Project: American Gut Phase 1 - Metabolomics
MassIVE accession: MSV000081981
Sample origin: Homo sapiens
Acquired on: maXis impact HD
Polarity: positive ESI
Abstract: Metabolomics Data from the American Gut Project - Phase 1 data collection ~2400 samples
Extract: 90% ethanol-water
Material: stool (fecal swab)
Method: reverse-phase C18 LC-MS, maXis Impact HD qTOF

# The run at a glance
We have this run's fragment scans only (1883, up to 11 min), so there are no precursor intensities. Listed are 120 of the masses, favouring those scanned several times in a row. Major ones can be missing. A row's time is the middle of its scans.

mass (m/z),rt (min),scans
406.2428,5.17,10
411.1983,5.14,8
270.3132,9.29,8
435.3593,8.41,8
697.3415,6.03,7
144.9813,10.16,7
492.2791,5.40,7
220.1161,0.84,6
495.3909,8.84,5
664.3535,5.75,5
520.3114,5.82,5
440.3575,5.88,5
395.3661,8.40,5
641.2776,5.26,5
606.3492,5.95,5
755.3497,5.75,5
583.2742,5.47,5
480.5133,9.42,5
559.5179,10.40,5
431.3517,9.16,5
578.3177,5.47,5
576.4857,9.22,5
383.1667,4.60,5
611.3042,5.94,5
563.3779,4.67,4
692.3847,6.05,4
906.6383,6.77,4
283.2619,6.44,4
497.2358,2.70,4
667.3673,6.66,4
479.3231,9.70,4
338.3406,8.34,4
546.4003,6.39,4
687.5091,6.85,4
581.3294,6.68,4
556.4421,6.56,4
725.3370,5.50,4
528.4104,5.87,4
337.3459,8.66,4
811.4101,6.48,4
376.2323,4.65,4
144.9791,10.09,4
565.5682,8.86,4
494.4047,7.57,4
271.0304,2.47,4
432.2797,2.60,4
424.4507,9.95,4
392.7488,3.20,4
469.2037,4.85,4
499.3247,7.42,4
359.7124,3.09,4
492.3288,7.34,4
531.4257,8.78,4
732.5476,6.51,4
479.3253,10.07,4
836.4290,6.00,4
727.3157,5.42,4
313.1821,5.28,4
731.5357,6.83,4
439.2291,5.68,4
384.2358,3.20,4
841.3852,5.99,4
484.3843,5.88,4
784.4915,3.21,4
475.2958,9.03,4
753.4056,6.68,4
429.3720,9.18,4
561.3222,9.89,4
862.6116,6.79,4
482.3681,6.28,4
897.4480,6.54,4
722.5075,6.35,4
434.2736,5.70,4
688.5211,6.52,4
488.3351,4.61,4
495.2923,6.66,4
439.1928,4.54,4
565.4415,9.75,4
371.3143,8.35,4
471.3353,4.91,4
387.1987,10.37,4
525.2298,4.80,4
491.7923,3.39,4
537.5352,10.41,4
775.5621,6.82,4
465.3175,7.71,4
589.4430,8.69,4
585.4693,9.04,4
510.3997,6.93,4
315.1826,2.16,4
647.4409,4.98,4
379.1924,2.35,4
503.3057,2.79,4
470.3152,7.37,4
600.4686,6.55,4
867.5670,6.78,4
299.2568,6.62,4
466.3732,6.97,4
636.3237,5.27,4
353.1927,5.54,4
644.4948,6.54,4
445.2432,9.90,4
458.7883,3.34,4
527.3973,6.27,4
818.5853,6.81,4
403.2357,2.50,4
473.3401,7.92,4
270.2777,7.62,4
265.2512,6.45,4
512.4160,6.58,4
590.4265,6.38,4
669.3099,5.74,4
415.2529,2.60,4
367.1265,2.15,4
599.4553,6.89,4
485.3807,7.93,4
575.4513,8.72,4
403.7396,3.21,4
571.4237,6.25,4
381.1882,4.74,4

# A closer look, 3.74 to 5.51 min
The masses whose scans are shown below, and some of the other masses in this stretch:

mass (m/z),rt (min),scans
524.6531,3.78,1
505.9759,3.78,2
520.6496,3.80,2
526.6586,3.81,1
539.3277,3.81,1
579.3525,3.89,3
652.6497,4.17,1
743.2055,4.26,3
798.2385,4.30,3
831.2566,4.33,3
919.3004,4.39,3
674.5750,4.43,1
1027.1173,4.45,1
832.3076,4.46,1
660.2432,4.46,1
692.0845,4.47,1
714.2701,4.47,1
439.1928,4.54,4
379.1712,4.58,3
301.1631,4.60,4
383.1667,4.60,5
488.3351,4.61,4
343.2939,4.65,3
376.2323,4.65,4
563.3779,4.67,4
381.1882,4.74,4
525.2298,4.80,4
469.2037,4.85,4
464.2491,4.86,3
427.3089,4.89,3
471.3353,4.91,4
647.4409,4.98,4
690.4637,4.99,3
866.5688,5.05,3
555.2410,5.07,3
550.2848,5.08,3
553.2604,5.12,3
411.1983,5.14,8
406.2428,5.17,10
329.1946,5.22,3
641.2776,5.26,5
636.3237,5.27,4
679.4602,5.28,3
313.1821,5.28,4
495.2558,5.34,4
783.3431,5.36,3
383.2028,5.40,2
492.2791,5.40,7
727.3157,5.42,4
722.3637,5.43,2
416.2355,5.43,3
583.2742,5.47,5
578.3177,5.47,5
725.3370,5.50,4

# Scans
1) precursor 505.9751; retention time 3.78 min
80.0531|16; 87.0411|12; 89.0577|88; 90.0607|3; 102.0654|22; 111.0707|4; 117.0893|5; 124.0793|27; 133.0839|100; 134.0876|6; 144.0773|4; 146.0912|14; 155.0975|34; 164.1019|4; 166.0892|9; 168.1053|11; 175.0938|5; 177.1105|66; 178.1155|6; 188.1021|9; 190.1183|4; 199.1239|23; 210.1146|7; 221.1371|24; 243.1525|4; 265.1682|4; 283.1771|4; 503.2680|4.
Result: Fragments with one fitting formula: 146.0912 C5H12N3O2+, 102.0654 C3H8N3O+.

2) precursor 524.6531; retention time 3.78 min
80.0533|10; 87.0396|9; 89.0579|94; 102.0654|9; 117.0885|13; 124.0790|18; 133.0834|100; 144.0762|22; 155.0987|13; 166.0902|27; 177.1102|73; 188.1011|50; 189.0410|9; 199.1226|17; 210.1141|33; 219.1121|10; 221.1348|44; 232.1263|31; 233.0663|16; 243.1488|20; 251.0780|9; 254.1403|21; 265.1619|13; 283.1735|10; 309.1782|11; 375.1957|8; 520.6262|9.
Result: Fragments with one fitting formula: 144.0762 C5H10N3O2+, 102.0654 C3H8N3O+.

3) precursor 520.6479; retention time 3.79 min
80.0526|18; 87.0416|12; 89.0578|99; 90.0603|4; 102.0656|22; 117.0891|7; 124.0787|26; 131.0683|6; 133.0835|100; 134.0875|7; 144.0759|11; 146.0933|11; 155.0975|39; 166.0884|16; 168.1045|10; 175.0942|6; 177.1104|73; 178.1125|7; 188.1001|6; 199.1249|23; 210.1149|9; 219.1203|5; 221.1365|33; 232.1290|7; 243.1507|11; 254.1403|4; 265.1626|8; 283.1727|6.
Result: Fragments with one fitting formula: 144.0759 C5H10N3O2+, 102.0656 C3H8N3O+.

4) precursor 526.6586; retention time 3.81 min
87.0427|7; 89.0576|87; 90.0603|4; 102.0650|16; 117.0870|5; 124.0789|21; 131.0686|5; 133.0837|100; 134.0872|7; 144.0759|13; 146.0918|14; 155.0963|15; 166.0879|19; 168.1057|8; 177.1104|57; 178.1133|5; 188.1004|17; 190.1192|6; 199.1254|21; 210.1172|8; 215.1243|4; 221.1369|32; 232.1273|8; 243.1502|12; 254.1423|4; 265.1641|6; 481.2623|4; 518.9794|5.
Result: Fragments with one fitting formula: 146.0918 C5H12N3O2+, 144.0759 C5H10N3O2+, 102.0650 C3H8N3O+.

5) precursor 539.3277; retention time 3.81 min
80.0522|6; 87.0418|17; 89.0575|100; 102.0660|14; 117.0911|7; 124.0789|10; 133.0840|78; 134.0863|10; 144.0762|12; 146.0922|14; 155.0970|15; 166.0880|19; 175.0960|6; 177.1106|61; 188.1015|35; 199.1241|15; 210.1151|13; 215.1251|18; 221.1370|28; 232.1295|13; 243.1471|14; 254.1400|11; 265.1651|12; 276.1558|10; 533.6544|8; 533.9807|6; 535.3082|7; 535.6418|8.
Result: Fragments with one fitting formula: 144.0762 C5H10N3O2+, 117.0911 C6H13O2+.

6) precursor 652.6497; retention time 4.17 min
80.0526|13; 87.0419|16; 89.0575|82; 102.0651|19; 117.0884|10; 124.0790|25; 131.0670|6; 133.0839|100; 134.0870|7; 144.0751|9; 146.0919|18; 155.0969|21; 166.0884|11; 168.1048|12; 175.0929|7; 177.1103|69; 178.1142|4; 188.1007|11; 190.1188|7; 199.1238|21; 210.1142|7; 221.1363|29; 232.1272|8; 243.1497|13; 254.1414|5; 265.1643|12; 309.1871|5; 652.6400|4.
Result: Fragments with one fitting formula: 146.0919 C5H12N3O2+, 102.0651 C3H8N3O+.

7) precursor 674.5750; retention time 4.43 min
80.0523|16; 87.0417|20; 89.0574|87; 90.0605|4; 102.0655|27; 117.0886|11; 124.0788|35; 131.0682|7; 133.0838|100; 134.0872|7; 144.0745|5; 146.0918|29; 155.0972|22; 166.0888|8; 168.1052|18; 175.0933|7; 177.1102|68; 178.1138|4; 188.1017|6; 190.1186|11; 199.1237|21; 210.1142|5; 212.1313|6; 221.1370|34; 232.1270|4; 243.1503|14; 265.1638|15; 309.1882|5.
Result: Fragments with one fitting formula: 146.0918 C5H12N3O2+, 102.0655 C3H8N3O+.

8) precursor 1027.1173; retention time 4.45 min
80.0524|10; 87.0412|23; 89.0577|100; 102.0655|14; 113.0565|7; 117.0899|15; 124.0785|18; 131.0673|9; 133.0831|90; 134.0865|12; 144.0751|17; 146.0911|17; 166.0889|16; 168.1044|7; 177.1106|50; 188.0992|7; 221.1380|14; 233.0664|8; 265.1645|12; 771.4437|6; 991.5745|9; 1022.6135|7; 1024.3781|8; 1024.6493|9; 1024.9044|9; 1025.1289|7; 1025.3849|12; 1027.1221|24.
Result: Fragments with one fitting formula: 146.0911 C5H12N3O2+, 102.0655 C3H8N3O+.

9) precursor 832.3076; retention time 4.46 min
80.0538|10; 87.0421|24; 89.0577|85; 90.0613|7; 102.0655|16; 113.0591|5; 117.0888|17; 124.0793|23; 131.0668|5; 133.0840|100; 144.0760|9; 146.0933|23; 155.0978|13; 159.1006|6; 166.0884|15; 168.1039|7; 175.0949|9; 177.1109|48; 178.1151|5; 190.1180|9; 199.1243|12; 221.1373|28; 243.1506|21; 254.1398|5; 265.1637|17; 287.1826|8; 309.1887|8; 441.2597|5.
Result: Fragments with one fitting formula: 144.0760 C5H10N3O2+, 102.0655 C3H8N3O+.

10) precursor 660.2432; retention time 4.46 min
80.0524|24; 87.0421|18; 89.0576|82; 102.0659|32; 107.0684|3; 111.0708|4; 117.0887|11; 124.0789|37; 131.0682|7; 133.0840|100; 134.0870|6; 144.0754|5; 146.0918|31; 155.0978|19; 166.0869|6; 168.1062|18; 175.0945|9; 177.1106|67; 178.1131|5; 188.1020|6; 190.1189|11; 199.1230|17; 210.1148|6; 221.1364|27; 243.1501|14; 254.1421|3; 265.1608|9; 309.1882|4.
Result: Fragments with one fitting formula: 166.0869 C9H12NO2+, 146.0918 C5H12N3O2+.

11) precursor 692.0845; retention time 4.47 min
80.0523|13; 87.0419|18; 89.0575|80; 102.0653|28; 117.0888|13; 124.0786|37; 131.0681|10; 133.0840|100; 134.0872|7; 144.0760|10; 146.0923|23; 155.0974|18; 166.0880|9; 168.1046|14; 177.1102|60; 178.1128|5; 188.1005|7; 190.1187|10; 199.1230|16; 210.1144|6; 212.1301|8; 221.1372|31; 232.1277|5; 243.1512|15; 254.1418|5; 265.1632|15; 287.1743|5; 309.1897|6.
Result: Fragments with one fitting formula: 144.0760 C5H10N3O2+, 102.0653 C3H8N3O+.

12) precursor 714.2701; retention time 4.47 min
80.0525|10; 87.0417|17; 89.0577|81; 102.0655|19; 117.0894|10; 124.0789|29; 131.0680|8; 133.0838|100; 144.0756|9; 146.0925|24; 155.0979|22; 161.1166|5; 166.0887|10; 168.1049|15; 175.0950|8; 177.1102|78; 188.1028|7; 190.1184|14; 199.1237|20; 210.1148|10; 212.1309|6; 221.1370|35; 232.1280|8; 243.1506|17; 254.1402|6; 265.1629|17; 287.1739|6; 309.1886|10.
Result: Fragments with one fitting formula: 144.0756 C5H10N3O2+, 102.0655 C3H8N3O+.

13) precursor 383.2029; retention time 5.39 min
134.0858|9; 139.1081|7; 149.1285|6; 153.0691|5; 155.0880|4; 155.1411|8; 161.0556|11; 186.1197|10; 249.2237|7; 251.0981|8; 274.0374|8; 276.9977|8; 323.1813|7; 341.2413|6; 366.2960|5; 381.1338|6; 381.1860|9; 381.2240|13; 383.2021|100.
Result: Tentative composition C18H32NaO7+. This scan alone may not settle the call.

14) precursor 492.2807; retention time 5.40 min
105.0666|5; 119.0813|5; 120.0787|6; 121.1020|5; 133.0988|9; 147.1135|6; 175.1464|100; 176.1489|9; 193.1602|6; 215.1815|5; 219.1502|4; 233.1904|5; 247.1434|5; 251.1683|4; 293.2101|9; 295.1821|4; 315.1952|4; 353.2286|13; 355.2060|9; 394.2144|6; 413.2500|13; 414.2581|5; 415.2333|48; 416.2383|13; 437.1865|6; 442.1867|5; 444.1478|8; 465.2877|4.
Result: The ion is C23H42NO10+. This scan alone may not settle the call.

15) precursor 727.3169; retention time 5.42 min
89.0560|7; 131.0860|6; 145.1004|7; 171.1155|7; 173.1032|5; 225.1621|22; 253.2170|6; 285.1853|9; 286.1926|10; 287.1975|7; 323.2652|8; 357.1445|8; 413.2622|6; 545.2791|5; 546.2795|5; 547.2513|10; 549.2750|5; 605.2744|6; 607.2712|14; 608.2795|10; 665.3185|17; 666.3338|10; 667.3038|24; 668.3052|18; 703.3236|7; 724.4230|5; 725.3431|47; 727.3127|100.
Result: Tentative composition C33H52NaO16+. This scan alone may not settle the call.

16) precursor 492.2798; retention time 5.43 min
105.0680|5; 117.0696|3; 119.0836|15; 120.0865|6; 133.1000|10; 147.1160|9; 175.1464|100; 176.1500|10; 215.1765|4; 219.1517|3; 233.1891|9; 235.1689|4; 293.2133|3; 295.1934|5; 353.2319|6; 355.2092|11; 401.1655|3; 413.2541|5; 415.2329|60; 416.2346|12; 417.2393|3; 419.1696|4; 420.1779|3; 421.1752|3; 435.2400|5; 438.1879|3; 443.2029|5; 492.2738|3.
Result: The ion is C23H42NO10+. This scan alone may not settle the call.

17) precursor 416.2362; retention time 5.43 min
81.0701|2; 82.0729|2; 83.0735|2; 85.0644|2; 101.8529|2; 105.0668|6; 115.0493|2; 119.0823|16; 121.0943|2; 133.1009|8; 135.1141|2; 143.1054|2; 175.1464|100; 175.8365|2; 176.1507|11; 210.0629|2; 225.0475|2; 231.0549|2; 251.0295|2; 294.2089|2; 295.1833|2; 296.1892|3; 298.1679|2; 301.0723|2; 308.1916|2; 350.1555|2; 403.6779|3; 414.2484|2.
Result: Tentative composition C23H34N3O2S+. This scan alone may not settle the call.

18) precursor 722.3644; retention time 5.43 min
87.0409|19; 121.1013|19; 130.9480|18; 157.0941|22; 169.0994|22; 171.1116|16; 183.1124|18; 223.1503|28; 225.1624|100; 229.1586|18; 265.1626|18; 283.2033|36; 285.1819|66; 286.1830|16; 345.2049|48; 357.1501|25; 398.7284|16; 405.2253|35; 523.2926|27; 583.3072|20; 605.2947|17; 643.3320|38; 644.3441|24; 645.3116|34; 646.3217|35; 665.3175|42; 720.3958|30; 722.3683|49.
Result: Tentative composition C33H56NO16+. Another ion of the same compound would help confirm this.

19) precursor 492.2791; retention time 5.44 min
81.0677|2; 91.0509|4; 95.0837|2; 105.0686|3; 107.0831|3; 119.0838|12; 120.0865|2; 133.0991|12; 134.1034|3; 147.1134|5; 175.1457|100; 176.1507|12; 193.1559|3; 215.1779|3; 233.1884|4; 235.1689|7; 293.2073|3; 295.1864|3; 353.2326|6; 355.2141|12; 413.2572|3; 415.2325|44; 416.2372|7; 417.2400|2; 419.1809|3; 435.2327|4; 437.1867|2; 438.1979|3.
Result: The ion is C23H42NO10+. This scan alone may not settle the call. Much of the strong signal is not assigned to this ion.

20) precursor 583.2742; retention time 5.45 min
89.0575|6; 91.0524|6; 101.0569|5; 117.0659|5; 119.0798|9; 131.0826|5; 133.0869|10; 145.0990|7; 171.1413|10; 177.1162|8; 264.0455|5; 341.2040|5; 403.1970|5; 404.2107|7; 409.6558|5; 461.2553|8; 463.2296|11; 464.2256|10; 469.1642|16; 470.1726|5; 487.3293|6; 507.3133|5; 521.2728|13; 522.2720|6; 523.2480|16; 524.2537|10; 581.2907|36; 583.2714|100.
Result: Tentative composition C27H44NaO12+. This scan alone may not settle the call.

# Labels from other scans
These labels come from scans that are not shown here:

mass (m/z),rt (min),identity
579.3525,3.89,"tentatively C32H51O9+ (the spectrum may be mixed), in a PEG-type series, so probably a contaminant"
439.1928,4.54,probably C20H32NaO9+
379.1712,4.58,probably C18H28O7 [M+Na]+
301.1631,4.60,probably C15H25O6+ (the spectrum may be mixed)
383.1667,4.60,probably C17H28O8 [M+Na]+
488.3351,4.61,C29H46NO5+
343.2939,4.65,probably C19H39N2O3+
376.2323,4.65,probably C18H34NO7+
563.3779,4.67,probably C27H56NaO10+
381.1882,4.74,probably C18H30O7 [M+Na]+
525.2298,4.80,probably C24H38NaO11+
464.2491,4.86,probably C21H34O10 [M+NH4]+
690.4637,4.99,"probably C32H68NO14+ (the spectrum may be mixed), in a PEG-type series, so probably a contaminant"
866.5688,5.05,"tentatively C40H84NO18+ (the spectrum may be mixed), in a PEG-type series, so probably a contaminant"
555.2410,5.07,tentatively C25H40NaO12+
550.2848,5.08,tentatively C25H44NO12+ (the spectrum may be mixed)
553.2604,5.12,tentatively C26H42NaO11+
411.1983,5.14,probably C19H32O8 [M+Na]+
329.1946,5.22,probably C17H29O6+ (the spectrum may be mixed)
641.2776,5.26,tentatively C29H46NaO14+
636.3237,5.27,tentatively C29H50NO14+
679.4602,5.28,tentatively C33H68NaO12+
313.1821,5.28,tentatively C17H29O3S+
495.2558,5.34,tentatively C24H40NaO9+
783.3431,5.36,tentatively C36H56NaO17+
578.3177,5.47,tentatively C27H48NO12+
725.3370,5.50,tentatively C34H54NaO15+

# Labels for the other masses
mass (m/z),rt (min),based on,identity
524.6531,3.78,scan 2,unknown
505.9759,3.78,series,"probably an ethoxylated polymer, one of a series with steps of C2H4O"
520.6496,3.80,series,"probably an ethoxylated polymer, one of a series with steps of C2H4O"
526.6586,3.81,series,"probably an ethoxylated polymer, one of a series with steps of C2H4O"
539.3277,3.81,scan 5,unknown
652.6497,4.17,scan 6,unknown
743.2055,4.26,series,"probably an ethoxylated polymer, one of a series with steps of C2H4O"
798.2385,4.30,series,"probably an ethoxylated polymer, one of a series with steps of C2H4O"
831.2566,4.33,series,"probably an ethoxylated polymer, one of a series with steps of C2H4O"
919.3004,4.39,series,"probably an ethoxylated polymer, one of a series with steps of C2H4O"
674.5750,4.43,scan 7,unknown
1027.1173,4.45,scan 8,unknown
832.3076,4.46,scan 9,unknown
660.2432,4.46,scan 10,unknown
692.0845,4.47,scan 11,unknown
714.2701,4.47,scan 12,unknown
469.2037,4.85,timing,probably [M+Na]+ of the molecule that gives 464.2491 (C21H34O10)
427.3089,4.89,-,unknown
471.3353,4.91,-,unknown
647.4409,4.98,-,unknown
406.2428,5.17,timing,probably [M+NH4]+ of the molecule that gives 411.1983 (C19H32O8)
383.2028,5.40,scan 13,tentatively C18H32NaO7+
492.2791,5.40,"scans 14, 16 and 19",probably C23H42NO10+
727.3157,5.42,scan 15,tentatively C33H52NaO16+
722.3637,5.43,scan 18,tentatively C33H56NO16+
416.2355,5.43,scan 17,tentatively C23H34N3O2S+
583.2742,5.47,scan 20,tentatively C27H44NaO12+

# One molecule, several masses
- At 4.86 min, 2 masses probably come from one molecule, C21H34O10: 464.2491 [M+NH4]+ and 469.2037 [M+Na]+.
- At 5.14 min, 2 masses probably come from one molecule, C19H32O8: 411.1983 [M+Na]+ and 406.2428 [M+NH4]+.